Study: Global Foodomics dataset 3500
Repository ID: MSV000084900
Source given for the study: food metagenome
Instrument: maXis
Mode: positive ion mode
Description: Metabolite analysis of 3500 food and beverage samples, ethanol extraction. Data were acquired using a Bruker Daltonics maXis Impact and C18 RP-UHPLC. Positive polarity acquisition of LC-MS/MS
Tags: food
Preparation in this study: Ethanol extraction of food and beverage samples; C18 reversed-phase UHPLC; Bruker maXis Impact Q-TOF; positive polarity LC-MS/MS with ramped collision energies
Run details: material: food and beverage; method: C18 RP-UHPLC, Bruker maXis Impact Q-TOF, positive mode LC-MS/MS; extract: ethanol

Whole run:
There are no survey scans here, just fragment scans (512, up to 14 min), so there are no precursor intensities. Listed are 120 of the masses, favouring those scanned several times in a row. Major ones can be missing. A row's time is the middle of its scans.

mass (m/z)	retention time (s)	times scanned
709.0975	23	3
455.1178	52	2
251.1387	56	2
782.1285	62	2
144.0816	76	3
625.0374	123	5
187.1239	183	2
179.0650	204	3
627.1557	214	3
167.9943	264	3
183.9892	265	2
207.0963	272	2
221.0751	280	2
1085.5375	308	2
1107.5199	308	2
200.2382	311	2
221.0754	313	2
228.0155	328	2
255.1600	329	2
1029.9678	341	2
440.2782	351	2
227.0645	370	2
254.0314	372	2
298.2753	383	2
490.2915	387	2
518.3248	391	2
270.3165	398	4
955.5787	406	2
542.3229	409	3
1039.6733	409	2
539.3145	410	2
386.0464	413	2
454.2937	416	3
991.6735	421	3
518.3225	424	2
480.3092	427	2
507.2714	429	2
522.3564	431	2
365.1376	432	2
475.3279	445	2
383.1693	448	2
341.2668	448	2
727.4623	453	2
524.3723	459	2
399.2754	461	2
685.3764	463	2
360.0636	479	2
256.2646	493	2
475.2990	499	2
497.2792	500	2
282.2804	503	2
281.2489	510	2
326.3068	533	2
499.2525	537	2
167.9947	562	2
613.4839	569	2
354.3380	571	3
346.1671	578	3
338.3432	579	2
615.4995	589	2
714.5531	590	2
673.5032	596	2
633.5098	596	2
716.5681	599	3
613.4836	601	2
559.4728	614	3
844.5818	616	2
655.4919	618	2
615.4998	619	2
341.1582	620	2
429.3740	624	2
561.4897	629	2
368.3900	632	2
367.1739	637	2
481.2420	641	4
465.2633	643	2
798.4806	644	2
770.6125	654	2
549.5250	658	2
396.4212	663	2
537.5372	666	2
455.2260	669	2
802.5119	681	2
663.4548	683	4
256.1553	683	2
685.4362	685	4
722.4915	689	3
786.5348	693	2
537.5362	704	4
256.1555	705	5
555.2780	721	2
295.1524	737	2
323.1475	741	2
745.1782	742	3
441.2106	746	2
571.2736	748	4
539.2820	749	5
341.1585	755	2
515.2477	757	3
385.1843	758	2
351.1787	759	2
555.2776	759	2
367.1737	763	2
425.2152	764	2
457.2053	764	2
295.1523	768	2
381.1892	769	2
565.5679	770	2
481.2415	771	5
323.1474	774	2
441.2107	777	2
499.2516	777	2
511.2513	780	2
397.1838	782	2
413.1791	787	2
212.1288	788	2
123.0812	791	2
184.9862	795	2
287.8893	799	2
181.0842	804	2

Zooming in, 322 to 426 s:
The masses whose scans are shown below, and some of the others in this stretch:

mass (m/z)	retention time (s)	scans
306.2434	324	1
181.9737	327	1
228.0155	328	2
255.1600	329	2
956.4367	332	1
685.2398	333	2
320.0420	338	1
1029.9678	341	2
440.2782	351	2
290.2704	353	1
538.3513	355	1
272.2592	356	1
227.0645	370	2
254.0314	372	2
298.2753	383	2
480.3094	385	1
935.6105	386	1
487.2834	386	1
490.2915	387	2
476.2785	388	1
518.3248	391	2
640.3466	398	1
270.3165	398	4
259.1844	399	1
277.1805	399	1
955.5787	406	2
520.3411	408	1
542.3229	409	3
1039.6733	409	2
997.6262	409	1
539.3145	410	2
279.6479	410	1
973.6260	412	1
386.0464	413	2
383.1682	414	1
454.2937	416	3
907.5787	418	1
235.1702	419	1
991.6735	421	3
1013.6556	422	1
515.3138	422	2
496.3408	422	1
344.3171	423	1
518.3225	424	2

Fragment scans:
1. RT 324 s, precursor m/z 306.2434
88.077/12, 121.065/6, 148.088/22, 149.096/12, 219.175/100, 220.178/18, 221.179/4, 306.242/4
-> Ion formula C19H32NO2+; adduct and structure open. Class: Benzene and substituted derivatives.
Fragment ions:
  306.242 C19H32NO2+ precursor
  219.175 C15H23O+ loss of C4H9NO
  149.096 C10H13O+
  148.088 C10H12O+•
  121.065 C8H9O+
  88.077 C4H10NO+

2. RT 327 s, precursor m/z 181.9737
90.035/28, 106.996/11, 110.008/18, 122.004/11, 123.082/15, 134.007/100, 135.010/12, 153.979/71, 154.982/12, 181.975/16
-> Ion formula C7H4NOS2+; adduct and structure open. May be an in-source fragment.
Fragment ions:
  181.975 C7H4NOS2+ precursor
  153.979 C6H4NS2+ loss of CO
  134.007 C7H4NS+ loss of OS
  110.008 C5H4NS+ loss of C2OS
  90.035 C6H4N+ loss of COS2

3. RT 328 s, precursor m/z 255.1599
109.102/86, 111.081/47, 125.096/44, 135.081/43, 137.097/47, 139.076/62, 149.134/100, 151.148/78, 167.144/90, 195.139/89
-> Ion formula C14H23O4+; adduct and structure open.
Fragment ions:
  195.139 C12H19O2+ loss of C2H4O2
  167.144 C11H19O+ loss of C3H4O3
  151.148 C11H19+
  149.134 C11H17+
  139.076 C8H11O2+
  137.097 C9H13O+
  135.081 C9H11O+
  125.096 C8H13O+
  111.081 C7H11O+
  109.102 C8H13+

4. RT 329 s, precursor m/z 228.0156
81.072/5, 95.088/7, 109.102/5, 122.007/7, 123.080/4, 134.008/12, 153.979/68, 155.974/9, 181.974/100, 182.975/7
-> Tentative formulas, best first: C9H10NO2S2+, score 0.52; C6H6ClF3N3O+, score 0.23; C8H6NO7+, score 0.14. If right, neutral C9H9NO2S2, [M+H]+. Assuming C9H10NO2S2+: assigned product ions: 181.974 C7H4NOS2+, 153.979 C6H4NS2+, 122.007 C6H4NS+, 81.072 C6H9+. Precursor loses C2H6O to 181.974.

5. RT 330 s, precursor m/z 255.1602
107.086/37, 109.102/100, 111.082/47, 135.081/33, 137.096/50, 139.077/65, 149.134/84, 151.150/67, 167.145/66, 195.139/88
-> Ion formula C14H23O4+; adduct and structure open.
Fragment ions:
  195.139 C12H19O2+ loss of C2H4O2
  167.145 C11H19O+ loss of C3H4O3
  151.150 C11H19+
  149.134 C11H17+
  139.077 C8H11O2+
  137.096 C9H13O+
  135.081 C9H11O+
  111.082 C7H11O+
  109.102 C8H13+
  107.086 C8H11+

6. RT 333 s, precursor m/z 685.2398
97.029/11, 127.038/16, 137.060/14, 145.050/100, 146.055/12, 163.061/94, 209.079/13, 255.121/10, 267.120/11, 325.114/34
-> Ion formula C24H45O22+; adduct and structure open.
Fragment ions:
  325.114 C12H21O10+
  267.120 C21H15+
  163.061 C6H11O5+
  145.050 C6H9O4+
  97.029 C5H5O2+

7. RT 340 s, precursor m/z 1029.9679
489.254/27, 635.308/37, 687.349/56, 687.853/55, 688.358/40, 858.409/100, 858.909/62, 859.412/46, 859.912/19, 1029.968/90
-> Unassigned.

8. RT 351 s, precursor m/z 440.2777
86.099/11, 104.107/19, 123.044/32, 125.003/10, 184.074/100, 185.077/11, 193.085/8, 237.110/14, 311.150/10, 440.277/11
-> Lipid: LPC 12:0 (C20H42NO7P, [M+H]+).
Fragment ions:
  440.277 C20H43NO7P+ precursor
  184.074 C5H15NO4P+
  104.107 C5H14NO+

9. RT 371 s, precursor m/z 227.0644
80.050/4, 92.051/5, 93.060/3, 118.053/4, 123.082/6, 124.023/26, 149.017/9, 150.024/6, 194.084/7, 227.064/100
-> [M+H]+ of C13H10N2S; best candidate, uncertain: N-phenyl-1,3-benzothiazol-2-amine, c1ccc(Nc2nc3ccccc3s2)cc1. Class: Benzothiazoles.
Fragment ions:
  227.064 C13H11N2S+ precursor
  194.084 C13H10N2+•
  149.017 C7H5N2S+ loss of C6H6
  124.023 C6H6NS+
  118.053 C7H6N2+•
  92.051 C6H6N+
  80.050 C5H6N+
Candidates for C13H10N2S [M+H]+, with the chance of each:
  N-phenyl-1,3-benzothiazol-2-amine, c1ccc(Nc2nc3ccccc3s2)cc1, p=0.53
  none of these, p=0.47

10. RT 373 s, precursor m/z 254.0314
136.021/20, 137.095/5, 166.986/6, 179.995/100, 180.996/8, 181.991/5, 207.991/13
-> [M+H]+ of C11H11NO2S2, probably ethyl 2-(1,3-benzothiazol-2-ylsulfanyl)acetate, CCOC(=O)CSc1nc2ccccc2s1. Class: Benzothiazoles.
Fragment ions:
  207.991 C9H6NOS2+ loss of C2H6O
  179.995 C8H6NS2+ loss of C3H6O2
  136.021 C7H6NS+
Candidates for C11H11NO2S2 [M+H]+, with the chance of each:
  ethyl 2-(1,3-benzothiazol-2-ylsulfanyl)acetate, CCOC(=O)CSc1nc2ccccc2s1, p=0.73
  none of these, p=0.27

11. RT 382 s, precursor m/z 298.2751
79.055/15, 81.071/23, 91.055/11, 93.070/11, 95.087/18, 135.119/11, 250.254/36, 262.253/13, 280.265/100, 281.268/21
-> Ion formula C18H36NO2+; adduct and structure open. This ion alone may not settle the call.
Fragment ions:
  280.265 C18H34NO+ loss of H2O
  262.253 C18H32N+ loss of 2 H2O
  250.254 C17H32N+ loss of CH4O2
  135.119 C10H15+
  95.087 C7H11+
  93.070 C7H9+
  91.055 C7H7+
  81.071 C6H9+
  79.055 C6H7+

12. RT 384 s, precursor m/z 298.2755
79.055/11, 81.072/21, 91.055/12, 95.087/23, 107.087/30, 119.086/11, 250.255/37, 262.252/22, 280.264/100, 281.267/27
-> Probably SPB 18:2;O2, C18H35NO2, as [M+H]+.
Fragment ions:
  280.264 C18H34NO+ loss of H2O
  250.255 C17H32N+ loss of CH4O2
  119.086 C9H11+
  107.087 C8H11+
  95.087 C7H11+
  91.055 C7H7+
  79.055 C6H7+

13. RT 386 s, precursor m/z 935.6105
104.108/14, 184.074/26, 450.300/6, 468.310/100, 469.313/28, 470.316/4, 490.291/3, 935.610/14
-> Ion formula C44H93N2O14P2+; adduct and structure open. Class: Glycerophospholipids.
Fragment ions:
  935.610 C44H93N2O14P2+ precursor
  468.310 C22H47NO7P+
  450.300 C22H45NO6P+
  184.074 C5H15NO4P+
  104.108 C5H14NO+

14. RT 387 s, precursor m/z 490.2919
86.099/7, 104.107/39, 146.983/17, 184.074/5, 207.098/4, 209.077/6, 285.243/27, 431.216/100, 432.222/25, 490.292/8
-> Ion formula C22H46NNaO7P+; adduct and structure open. This scan alone may not settle the call.

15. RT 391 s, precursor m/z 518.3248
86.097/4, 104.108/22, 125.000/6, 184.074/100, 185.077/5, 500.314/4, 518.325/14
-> Fragments are those of a lysophosphatidylcholine. Mass fits LPC 18:3, C26H48NO7P, as [M+H]+.
Fragment ions:
  518.325 C26H49NO7P+ precursor
  500.314 C26H47NO6P+ loss of H2O
  184.074 C5H15NO4P+
  125.000 C2H6O4P+
  104.108 C5H14NO+
  86.097 C5H12N+

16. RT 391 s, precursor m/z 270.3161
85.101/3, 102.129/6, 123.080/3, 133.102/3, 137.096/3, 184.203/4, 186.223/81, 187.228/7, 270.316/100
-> Ion formula C18H40N+; adduct and structure open. Class: Organonitrogen compounds. This scan alone may not settle the call.
Fragment ions:
  270.316 C18H40N+ precursor
  186.223 C12H28N+ loss of C6H12
  102.129 C6H16N+

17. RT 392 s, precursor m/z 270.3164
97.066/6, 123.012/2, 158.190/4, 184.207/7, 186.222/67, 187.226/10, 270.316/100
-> Ion formula C18H40N+; adduct and structure open. Class: Organonitrogen compounds.
Fragment ions:
  270.316 C18H40N+ precursor
  186.222 C12H28N+ loss of C6H12
  184.207 C12H26N+ loss of C6H14
  158.190 C10H24N+

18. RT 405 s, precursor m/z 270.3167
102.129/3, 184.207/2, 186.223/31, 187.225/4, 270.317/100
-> Ion formula C18H40N+; adduct and structure open. Class: Organonitrogen compounds. May be an in-source fragment.
Fragment ions:
  270.317 C18H40N+ precursor
  186.223 C12H28N+ loss of C6H12
  184.207 C12H26N+ loss of C6H14
  102.129 C6H16N+

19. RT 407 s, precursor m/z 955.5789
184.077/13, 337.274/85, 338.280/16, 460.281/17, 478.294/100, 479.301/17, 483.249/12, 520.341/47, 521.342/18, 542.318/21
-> Tentative composition C46H89N2O14P2+.
Fragment ions:
  478.294 C23H45NO7P+
  184.077 C12H10NO+

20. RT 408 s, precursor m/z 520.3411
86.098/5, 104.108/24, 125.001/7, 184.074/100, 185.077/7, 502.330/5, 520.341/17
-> [M+H]+ of LPC 18:2, C26H50NO7P (rule-based lipid annotation).
Fragment ions:
  520.341 C26H51NO7P+ precursor
  502.330 C26H49NO6P+ loss of H2O
  184.074 C5H15NO4P+
  125.001 C2H6O4P+
  104.108 C5H14NO+
  86.098 C5H12N+

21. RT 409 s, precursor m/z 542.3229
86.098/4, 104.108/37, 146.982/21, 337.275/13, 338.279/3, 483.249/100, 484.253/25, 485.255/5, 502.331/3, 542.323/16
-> Elutes with scan 20, and the two masses fit one molecule, C26H50NO7P, as [M+H]+ there and [M+Na]+ here. So this ion is probably C26H50NNaO7P+.
Fragment ions:
  483.249 C23H41NaO7P+ loss of C3H9N
  146.982 C2H5NaO4P+
  104.108 C5H14NO+

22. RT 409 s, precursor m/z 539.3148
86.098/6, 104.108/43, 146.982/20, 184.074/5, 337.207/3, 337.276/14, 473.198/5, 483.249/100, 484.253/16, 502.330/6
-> Fragments with one fitting formula: 104.108 C5H14NO+, 86.098 C5H12N+. Commonly read as 104.108 (choline), though other structures fit.

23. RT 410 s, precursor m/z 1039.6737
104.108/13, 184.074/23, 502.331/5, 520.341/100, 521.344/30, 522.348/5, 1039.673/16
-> Appears at about the same time as scan 20, and together they fit one molecule, C26H50NO7P, as [M+H]+ there and [2M+H]+ here. The ion is then C52H101N2O14P2+.

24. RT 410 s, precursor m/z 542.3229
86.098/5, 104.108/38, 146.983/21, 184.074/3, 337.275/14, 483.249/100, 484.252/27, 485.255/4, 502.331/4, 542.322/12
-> Comes out with scan 20, and the two masses fit one molecule, C26H50NO7P, as [M+H]+ there and [M+Na]+ here. The ion is then C26H50NNaO7P+.
Fragment ions:
  542.322 C26H50NNaO7P+ precursor
  483.249 C23H41NaO7P+ loss of C3H9N
  146.983 C2H5NaO4P+
  104.108 C5H14NO+
  86.098 C5H12N+

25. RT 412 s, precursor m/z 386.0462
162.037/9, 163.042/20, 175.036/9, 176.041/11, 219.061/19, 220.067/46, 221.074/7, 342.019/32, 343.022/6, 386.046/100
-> Likely formula C18H15N3OS3 ([M+H]+, ion C18H16N3OS3+). Class: Benzothiazoles.
Fragment ions:
  386.046 C18H16N3OS3+ precursor
  342.019 C16H12N3S3+ loss of C2H4O
  220.067 C11H12N2OS+•
  219.061 C11H11N2OS+
  176.041 C9H8N2S+•
  162.037 C9H8NS+
Candidates for C18H15N3OS3 [M+H]+, with the chance of each:
  c1ccc2sc(Sc3ccc4nc(N5CCOCC5)sc4c3)nc2c1 (in silico), p=0.11
  c1ccc2sc(Sc3cc4c(N5CCOCC5)nccc4s3)nc2c1 (in silico), p=0.03
  none of these, p=0.86

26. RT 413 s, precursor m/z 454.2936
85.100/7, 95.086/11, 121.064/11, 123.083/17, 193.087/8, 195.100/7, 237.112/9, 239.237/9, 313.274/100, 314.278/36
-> lysophosphatidylethanolamine; LPE 16:0; C21H44NO7P; [M+H]+. Branching and the place of the chain on the backbone are not determined.
Fragment ions:
  313.274 C19H37O3+
  239.237 C16H31O+
  193.087 C11H13O3+
  95.086 C7H11+

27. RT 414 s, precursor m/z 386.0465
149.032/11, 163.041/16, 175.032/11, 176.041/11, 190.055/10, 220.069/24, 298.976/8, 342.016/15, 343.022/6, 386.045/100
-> Likely formula C18H15N3OS3 ([M+H]+, ion C18H16N3OS3+).

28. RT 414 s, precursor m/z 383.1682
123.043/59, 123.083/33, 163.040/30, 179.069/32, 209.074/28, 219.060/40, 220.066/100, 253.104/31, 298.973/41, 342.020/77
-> No annotation.

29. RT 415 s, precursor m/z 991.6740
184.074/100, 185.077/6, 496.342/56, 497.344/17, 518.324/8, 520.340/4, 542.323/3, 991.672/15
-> Ion formula C48H101N2O14P2+; adduct and structure open. Class: Glycerophospholipids.
Fragment ions:
  991.672 C48H101N2O14P2+ precursor
  496.342 C24H51NO7P+
  184.074 C5H15NO4P+

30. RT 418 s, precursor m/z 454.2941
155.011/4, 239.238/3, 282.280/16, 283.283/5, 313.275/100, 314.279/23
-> Level 3: LPE 16:0 | C21H44NO7P | [M+H]+.
Fragment ions:
  313.275 C19H37O3+
  282.280 C18H36NO+

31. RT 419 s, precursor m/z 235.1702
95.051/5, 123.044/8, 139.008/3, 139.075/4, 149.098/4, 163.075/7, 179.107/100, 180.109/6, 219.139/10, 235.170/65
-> [M+H]+ of C15H22O2, probably 3,5-Ditert-butyl-4-hydroxybenzaldehyde, CC(C)(C)c1cc(C=O)cc(C(C)(C)C)c1O.
Fragment ions:
  235.170 C15H23O2+ precursor
  219.139 C14H19O2+ loss of CH4
  179.107 C11H15O2+ loss of C4H8
  149.098 C10H13O+ loss of C5H10O
Candidates for C15H22O2 [M+H]+, with the chance of each:
  3,5-Ditert-butyl-4-hydroxybenzaldehyde, CC(C)(C)c1cc(C=O)cc(C(C)(C)C)c1O, p=0.89
  3,5-Di-tert-butylsalicylaldehyde, CC(C)(C)c1cc(C=O)c(O)c(C(C)(C)C)c1, p=0.05
  none of these, p=0.06

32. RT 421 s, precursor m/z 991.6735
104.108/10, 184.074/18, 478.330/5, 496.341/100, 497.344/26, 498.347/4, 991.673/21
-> Ion formula C48H101N2O14P2+; adduct and structure open. Class: Glycerophospholipids.
Fragment ions:
  991.673 C48H101N2O14P2+ precursor
  184.074 C5H15NO4P+
  104.108 C5H14NO+

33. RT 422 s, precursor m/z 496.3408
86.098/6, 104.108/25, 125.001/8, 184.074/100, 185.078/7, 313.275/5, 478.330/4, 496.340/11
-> LPC 16:0, C24H50NO7P, [M+H]+; lysophosphatidylcholine by its class-specific fragments. The spectrum gives chain length, not branching or attachment site.
Fragment ions:
  496.340 C24H51NO7P+ precursor
  478.330 C24H49NO6P+ loss of H2O
  313.275 C19H37O3+
  184.074 C5H15NO4P+
  125.001 C2H6O4P+
  104.108 C5H14NO+
  86.098 C5H12N+

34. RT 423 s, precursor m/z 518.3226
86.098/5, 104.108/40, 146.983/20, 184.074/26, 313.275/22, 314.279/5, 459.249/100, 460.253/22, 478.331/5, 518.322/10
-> Appears at about the same time as scan 33, and together they fit one molecule, C24H50NO7P, as [M+H]+ there and [M+Na]+ here. Level 3: C24H50NO7P | [M+Na]+ | LPC 16:0 or isomer. (lysophosphatidylcholine).
Fragment ions:
  518.322 C24H50NNaO7P+ precursor
  459.249 C21H41NaO7P+ loss of C3H9N
  313.275 C19H37O3+
  146.983 C2H5NaO4P+
  104.108 C5H14NO+
  86.098 C5H12N+

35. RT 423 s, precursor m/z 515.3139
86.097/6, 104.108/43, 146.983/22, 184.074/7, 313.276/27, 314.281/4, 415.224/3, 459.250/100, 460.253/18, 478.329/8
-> Fragments with one fitting formula: 104.108 C5H14NO+, 86.097 C5H12N+. Commonly read as 104.108 (choline), though other structures fit.

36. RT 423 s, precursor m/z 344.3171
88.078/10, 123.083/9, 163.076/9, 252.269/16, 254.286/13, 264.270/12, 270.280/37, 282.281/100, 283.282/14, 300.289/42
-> Likely formula C20H41NO3 ([M+H]+, ion C20H42NO3+).
Fragment ions:
  282.281 C18H36NO+ loss of C2H6O2
  270.280 C17H36NO+ loss of C3H6O2
  264.270 C18H34N+
  254.286 C17H36N+ loss of C3H6O3
  252.269 C17H34N+ loss of C3H8O3

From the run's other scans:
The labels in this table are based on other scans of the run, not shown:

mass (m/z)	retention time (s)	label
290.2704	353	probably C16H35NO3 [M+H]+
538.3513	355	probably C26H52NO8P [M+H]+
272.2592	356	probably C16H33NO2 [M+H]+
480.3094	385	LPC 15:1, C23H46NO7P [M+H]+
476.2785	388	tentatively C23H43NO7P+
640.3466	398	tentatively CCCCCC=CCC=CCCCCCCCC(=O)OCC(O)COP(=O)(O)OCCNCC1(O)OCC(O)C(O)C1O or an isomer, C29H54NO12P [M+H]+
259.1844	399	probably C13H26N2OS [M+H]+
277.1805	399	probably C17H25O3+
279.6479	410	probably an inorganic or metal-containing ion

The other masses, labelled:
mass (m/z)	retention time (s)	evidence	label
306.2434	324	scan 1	C19H32NO2+
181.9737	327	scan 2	C7H4NOS2+
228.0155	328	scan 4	unknown
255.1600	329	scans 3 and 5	C14H23O4+
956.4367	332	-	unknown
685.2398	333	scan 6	C24H45O22+
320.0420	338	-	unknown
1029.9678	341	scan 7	unknown
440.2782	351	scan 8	LPC 12:0, C20H42NO7P [M+H]+
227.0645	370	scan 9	tentatively N-phenyl-1,3-benzothiazol-2-amine, C13H10N2S [M+H]+, usually a lab contaminant
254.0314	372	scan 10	likely ethyl 2-(1,3-benzothiazol-2-ylsulfanyl)acetate, C11H11NO2S2 [M+H]+
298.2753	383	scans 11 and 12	likely SPB 18:2;O2, C18H35NO2 [M+H]+
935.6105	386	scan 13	C44H93N2O14P2+
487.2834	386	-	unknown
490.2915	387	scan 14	probably C22H46NNaO7P+
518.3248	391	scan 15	LPC 18:3, C26H48NO7P [M+H]+
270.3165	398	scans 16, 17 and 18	probably C18H40N+
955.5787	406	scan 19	tentatively C46H89N2O14P2+
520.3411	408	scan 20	LPC 18:2, C26H50NO7P [M+H]+
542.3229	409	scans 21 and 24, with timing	probably [M+Na]+ of the molecule that gives 520.3411 (LPC 18:2)
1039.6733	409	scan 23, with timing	probably [2M+H]+ of the molecule that gives 520.3411 (LPC 18:2)
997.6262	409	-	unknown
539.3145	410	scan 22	unknown
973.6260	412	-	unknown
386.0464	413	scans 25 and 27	probably C18H15N3OS3 [M+H]+
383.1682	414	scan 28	unknown
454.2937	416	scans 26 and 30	LPE 16:0, C21H44NO7P [M+H]+
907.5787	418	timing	probably [2M+H]+ of the molecule that gives 454.2937 (LPE 16:0)
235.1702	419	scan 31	likely 3,5-Ditert-butyl-4-hydroxybenzaldehyde, C15H22O2 [M+H]+, usually a lab contaminant
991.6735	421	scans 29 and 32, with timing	probably [2M+H]+ of the molecule that gives 496.3408 (LPC 16:0)
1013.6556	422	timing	probably [2M+Na]+ of the molecule that gives 496.3408 (LPC 16:0)
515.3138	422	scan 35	unknown
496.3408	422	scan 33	LPC 16:0, C24H50NO7P [M+H]+
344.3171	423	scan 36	probably C20H41NO3 [M+H]+
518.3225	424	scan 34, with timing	probably [M+Na]+ of the molecule that gives 496.3408 (LPC 16:0)

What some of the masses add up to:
- At 408 s, 3 masses probably come from one molecule, LPC 18:2 (C26H50NO7P): 520.3411 [M+H]+, 542.3229 [M+Na]+ and 1039.6733 [2M+H]+.
- At 416 s, 2 masses probably come from one molecule, LPE 16:0 (C21H44NO7P): 454.2937 [M+H]+ and 907.5787 [2M+H]+.
- At 422 s, 4 masses probably come from one molecule, LPC 16:0 (C24H50NO7P): 496.3408 [M+H]+, 518.3225 [M+Na]+, 991.6735 [2M+H]+ and 1013.6556 [2M+Na]+.